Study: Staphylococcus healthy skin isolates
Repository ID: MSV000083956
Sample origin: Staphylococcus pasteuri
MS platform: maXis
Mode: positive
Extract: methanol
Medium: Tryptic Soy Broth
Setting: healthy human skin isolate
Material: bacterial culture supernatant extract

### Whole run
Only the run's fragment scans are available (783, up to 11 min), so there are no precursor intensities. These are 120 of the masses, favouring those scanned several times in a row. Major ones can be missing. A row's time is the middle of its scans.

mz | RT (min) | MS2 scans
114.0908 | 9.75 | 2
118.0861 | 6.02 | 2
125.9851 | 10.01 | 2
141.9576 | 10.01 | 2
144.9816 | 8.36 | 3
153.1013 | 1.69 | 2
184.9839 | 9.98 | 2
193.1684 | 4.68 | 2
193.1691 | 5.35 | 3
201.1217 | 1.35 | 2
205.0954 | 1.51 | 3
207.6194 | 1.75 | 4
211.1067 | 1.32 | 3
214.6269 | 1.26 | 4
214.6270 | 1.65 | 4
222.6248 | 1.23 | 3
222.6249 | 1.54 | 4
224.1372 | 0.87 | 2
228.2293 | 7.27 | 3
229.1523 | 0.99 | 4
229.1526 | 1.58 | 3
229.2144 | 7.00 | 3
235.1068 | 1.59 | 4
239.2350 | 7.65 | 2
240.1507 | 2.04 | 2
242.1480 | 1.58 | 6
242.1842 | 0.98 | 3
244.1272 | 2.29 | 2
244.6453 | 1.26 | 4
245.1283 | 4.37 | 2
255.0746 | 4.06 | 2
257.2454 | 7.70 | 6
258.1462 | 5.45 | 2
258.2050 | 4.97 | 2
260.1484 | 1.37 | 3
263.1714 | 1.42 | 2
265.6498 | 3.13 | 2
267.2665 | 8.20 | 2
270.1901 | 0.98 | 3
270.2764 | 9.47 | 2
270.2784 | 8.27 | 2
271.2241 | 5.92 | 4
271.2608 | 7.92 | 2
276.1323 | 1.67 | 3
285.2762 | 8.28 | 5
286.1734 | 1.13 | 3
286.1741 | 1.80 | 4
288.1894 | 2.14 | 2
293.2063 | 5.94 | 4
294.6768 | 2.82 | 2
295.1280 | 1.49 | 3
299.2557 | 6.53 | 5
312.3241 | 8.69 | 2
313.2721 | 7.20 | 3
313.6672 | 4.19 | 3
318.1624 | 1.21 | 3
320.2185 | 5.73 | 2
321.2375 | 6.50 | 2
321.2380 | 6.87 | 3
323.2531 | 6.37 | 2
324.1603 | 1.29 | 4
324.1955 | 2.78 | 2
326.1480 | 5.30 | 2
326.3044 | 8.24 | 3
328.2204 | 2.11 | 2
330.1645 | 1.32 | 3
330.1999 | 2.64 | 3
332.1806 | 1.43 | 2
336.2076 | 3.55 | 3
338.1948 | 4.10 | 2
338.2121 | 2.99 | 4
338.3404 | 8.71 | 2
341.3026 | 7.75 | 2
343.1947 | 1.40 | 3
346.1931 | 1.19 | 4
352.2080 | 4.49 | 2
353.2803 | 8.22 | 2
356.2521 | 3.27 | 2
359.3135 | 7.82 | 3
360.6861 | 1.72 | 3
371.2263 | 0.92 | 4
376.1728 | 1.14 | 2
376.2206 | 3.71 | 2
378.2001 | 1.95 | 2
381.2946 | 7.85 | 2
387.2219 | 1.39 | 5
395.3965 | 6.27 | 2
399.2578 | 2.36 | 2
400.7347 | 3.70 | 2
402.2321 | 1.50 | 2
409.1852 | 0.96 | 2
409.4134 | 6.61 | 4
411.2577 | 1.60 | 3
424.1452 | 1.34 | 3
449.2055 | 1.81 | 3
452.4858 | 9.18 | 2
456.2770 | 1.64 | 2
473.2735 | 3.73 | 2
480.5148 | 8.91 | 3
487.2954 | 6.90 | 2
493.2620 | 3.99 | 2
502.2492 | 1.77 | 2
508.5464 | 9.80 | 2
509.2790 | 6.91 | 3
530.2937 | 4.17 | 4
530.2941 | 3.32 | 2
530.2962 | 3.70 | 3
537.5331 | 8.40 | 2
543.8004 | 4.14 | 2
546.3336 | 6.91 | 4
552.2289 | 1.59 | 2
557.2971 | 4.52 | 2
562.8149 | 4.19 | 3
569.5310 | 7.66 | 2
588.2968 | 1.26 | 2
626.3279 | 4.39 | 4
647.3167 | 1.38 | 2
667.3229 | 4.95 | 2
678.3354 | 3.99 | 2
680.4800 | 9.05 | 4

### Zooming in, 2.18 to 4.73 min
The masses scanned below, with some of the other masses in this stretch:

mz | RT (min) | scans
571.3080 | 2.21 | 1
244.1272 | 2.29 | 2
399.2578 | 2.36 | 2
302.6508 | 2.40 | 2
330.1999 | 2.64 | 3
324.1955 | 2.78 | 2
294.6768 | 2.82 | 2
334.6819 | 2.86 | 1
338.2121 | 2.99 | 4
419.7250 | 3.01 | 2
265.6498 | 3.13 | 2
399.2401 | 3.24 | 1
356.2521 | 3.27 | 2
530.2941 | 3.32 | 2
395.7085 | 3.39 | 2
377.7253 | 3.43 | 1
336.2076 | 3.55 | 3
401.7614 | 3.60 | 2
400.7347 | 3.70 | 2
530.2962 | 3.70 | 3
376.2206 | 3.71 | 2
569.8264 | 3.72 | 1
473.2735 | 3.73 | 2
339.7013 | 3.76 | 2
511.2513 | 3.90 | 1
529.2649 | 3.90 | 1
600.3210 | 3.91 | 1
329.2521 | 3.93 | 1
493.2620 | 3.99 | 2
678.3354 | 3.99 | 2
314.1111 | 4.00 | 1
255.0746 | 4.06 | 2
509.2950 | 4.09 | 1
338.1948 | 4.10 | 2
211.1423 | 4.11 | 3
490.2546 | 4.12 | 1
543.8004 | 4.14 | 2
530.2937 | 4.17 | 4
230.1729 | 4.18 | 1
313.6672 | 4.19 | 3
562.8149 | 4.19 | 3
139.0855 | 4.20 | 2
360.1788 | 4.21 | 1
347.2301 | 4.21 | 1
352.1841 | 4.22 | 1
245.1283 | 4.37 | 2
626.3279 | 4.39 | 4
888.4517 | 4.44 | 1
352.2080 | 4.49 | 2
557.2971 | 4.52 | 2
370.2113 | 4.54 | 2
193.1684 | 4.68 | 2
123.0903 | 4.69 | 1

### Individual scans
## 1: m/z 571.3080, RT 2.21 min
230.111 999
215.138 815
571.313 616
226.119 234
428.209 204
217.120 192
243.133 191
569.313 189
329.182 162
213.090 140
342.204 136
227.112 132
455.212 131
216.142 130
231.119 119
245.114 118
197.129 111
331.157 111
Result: Ion C25H43N6O9+, likely [M+H]+ of C25H42N6O9; structure open. This scan alone may not settle the call. Confidence 0.79.
Peak formulas, by exact mass: 197.129: C10H17N2O2+ | 215.138: C10H19N2O3+ | 226.119: C10H16N3O3+ | 455.212: C20H31N4O8+ | 571.313: precursor
Chance of each structure for C25H42N6O9 [M+H]+: CCC(C)C(NC(=O)C(N)CCC(=O)O)C(=O)NC(C(=O)N1CCCC1C(=O)NC(CC(N)=O)C(=O)O)C(C)C, p=0.10 | not listed, p=0.90

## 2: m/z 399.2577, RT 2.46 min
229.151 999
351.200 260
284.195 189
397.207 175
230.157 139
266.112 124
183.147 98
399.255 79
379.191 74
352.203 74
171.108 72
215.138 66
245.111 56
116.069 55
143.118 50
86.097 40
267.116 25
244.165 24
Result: Ion C19H35N4O5+, likely [M+H]+ of C19H34N4O5; structure open.

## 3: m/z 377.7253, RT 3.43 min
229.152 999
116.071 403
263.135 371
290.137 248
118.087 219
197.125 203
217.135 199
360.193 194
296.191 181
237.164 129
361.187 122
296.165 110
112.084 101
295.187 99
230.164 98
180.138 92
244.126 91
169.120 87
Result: Small ions: 118.087 C5H12NO2+, 116.071 C5H10NO2+.

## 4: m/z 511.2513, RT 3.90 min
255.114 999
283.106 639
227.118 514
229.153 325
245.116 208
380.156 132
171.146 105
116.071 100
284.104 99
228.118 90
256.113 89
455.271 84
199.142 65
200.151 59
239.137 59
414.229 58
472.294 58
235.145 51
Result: Tentative composition C27H35N4O6+. Confidence 0.64.
Peak formulas, by exact mass: 116.071: C5H10NO2+ | 199.142: C10H19N2O2+ | 227.118: C14H15N2O+ | 229.153: C11H21N2O3+ | 245.116: C15H17O3+ | 256.113: C19H14N+ | 284.104: C15H14N3O3+ | 380.156: C21H22N3O4+ | 414.229: C24H32NO5+ (C3H3N3O lost)

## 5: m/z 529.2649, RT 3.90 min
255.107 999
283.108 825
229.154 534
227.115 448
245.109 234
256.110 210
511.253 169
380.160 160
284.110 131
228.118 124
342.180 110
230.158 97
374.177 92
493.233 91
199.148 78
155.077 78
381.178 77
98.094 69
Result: Tentative composition C27H37N4O7+. Another ion of the same compound would help confirm this. Confidence 0.71.
Peak formulas, by exact mass: 199.148: C15H19+ | 229.154: C11H21N2O3+ | 255.107: C10H15N4O4+ | 283.108: C16H15N2O3+ | 342.180: C19H24N3O3+ | 374.177: C24H24NO3+ | 511.253: C27H35N4O6+ (H2O lost)

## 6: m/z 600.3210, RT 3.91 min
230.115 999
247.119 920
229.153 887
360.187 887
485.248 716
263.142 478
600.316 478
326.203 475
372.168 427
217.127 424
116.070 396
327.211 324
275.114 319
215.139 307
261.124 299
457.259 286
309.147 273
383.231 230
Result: Small ions: 116.070 C5H10NO2+.

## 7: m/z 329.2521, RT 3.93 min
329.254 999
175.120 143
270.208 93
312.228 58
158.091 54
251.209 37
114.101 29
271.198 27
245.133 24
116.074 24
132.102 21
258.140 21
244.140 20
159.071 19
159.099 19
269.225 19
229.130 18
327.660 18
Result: Ion C16H33N4O3+, likely [M+H]+ of C16H32N4O3; structure open. Confidence 0.81. Likely class: Carboxylic acids and derivatives.
Peak formulas, by exact mass: 114.101: C5H12N3+ | 132.102: C6H14NO2+ | 158.091: C6H12N3O2+ | 229.130: C9H17N4O3+ | 251.209: C10H27N4O3+ (C6H6 lost) | 270.208: C15H28NO3+ (CH5N3 lost) | 271.198: C14H27N2O3+ (C2H6N2 lost) | 312.228: C16H30N3O3+ (NH3 lost) | 329.254: precursor

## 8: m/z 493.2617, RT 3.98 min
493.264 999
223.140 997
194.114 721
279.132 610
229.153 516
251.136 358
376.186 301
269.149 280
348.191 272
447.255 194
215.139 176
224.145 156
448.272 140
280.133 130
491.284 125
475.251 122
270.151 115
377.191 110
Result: Ion C24H37N4O7+, likely [M+H]+ of C24H36N4O7; structure open. Confidence 0.82.
Peak formulas, by exact mass: 194.114: C6H16N3O4+ | 215.139: C10H19N2O3+ | 223.140: C7H19N4O4+ | 229.153: C11H21N2O3+ | 269.149: C13H21N2O4+ | 348.191: C18H26N3O4+ | 376.186: C19H26N3O5+ | 447.255: C23H35N4O5+ (CH2O2 lost) | 475.251: C24H35N4O6+ (H2O lost) | 493.264: precursor

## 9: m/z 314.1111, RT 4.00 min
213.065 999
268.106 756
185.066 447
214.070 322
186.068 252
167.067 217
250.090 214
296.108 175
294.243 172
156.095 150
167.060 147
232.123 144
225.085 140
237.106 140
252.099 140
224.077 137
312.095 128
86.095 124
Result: Neutral losses: CH2O2 to 268.106. Small ions: 86.095 C5H12N+.

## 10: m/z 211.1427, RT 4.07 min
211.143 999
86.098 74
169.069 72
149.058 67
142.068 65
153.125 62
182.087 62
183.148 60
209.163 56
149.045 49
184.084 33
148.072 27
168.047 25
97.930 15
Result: Ion formula C11H19N2O2+; adduct and structure open. This scan alone may not settle the call.

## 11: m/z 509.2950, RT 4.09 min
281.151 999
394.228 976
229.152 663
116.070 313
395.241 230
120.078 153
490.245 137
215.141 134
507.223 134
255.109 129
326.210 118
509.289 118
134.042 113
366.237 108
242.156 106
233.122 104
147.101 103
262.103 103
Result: Small ions: 116.070 C5H10NO2+.

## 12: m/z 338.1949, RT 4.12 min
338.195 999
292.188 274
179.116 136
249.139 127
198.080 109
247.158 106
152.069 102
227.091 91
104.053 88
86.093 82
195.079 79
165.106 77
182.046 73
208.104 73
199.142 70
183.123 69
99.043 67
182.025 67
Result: Tentative composition C18H28NO5+. This scan alone may not settle the call. Confidence 0.74.
Peak formulas, by exact mass: 99.043: C5H7O2+ | 182.046: C8H8NO4+ | 227.091: C11H15O5+ | 292.188: C17H26NO3+ (CH2O2 lost) | 338.195: precursor

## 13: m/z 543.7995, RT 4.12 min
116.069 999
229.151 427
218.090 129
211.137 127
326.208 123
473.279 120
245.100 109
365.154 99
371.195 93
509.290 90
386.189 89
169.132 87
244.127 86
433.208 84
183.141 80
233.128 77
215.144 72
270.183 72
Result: Small ions: 116.069 C5H10NO2+.

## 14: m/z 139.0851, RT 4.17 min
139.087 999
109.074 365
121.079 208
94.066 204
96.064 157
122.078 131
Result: Ion C7H11N2O+, likely [M+H]+ of C7H10N2O; structure open.

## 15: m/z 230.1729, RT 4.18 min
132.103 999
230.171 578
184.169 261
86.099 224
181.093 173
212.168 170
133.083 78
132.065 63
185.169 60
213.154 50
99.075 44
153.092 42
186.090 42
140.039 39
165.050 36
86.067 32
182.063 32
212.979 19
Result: Neutral losses: CH2O2 to 184.169. Small ions: 132.065 C5H10NO3+. Ranked ion formulas (unconfirmed): C12H24NO3+, score 0.43. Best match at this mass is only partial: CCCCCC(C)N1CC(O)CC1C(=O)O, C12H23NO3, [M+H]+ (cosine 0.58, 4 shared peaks).

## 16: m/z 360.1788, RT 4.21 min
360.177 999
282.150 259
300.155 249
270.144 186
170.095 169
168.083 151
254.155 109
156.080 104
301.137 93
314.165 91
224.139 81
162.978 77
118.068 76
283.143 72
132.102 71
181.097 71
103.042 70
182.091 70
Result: Tentative composition C20H26NO5+. This scan alone may not settle the call. Confidence 0.79.
Peak formulas, by exact mass: 132.102: C6H14NO2+ | 156.080: C11H10N+ | 170.095: C12H12N+ | 254.155: C17H20NO+ | 282.150: C18H20NO2+ (C2H6O3 lost) | 360.177: precursor

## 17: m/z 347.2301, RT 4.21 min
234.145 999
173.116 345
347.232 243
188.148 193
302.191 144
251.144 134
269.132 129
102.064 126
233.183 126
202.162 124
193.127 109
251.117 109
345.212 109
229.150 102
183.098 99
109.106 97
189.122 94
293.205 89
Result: Ion formula C20H31N2O3+; adduct and structure open. This scan alone may not settle the call. Much of the strong signal is not assigned to this ion.

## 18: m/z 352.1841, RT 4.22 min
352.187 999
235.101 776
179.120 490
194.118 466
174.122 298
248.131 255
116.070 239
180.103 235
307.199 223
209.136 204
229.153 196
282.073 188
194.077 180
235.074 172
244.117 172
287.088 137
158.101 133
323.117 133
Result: Tentative composition C20H27NNaO3+. Another ion of the same compound would help confirm this.

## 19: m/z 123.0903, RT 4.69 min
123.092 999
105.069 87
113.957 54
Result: Tentative composition C7H11N2+. Possibly formed in the source.

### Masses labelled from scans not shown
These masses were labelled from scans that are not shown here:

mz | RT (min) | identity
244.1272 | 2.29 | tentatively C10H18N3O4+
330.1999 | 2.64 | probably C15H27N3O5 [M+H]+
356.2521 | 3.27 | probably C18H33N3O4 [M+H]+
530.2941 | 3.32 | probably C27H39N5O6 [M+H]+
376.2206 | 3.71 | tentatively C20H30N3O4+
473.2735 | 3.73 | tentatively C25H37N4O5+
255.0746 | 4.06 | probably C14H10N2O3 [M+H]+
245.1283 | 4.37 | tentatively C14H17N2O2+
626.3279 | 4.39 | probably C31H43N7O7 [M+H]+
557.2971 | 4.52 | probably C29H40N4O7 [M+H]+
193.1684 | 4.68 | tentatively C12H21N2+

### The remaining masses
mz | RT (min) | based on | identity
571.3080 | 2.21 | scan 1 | probably C25H42N6O9 [M+H]+
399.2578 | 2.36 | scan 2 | probably C19H34N4O5 [M+H]+
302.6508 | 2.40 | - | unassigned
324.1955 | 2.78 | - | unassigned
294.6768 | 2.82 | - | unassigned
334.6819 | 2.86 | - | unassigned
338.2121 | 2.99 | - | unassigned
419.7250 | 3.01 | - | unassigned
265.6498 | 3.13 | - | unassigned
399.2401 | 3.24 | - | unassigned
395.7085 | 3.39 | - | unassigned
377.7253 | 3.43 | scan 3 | unassigned
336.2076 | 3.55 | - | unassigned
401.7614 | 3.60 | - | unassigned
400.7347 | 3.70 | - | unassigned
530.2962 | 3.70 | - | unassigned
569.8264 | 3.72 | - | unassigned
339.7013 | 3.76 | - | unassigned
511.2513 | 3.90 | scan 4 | tentatively C27H35N4O6+
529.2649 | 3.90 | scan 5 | tentatively C27H37N4O7+
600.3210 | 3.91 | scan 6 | unassigned
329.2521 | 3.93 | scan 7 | probably C16H32N4O3 [M+H]+
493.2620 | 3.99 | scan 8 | probably C24H36N4O7 [M+H]+
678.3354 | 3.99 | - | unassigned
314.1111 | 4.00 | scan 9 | unassigned
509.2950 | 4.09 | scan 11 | unassigned
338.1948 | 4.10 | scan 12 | tentatively C18H28NO5+
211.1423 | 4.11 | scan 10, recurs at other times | probably C11H19N2O2+ (perhaps background, or a peak's tail)
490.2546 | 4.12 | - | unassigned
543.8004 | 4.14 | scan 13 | unassigned
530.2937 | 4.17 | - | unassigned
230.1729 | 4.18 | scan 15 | unassigned
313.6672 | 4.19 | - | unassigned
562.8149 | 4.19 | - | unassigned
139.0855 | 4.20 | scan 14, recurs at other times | probably C7H10N2O [M+H]+ (perhaps background, or a peak's tail)
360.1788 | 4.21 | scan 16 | tentatively C20H26NO5+
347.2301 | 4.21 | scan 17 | probably C20H31N2O3+ (the spectrum may be mixed)
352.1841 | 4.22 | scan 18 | tentatively C20H27NNaO3+
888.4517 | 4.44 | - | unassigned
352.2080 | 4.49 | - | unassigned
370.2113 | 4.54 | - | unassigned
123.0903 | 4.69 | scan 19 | tentatively C7H11N2+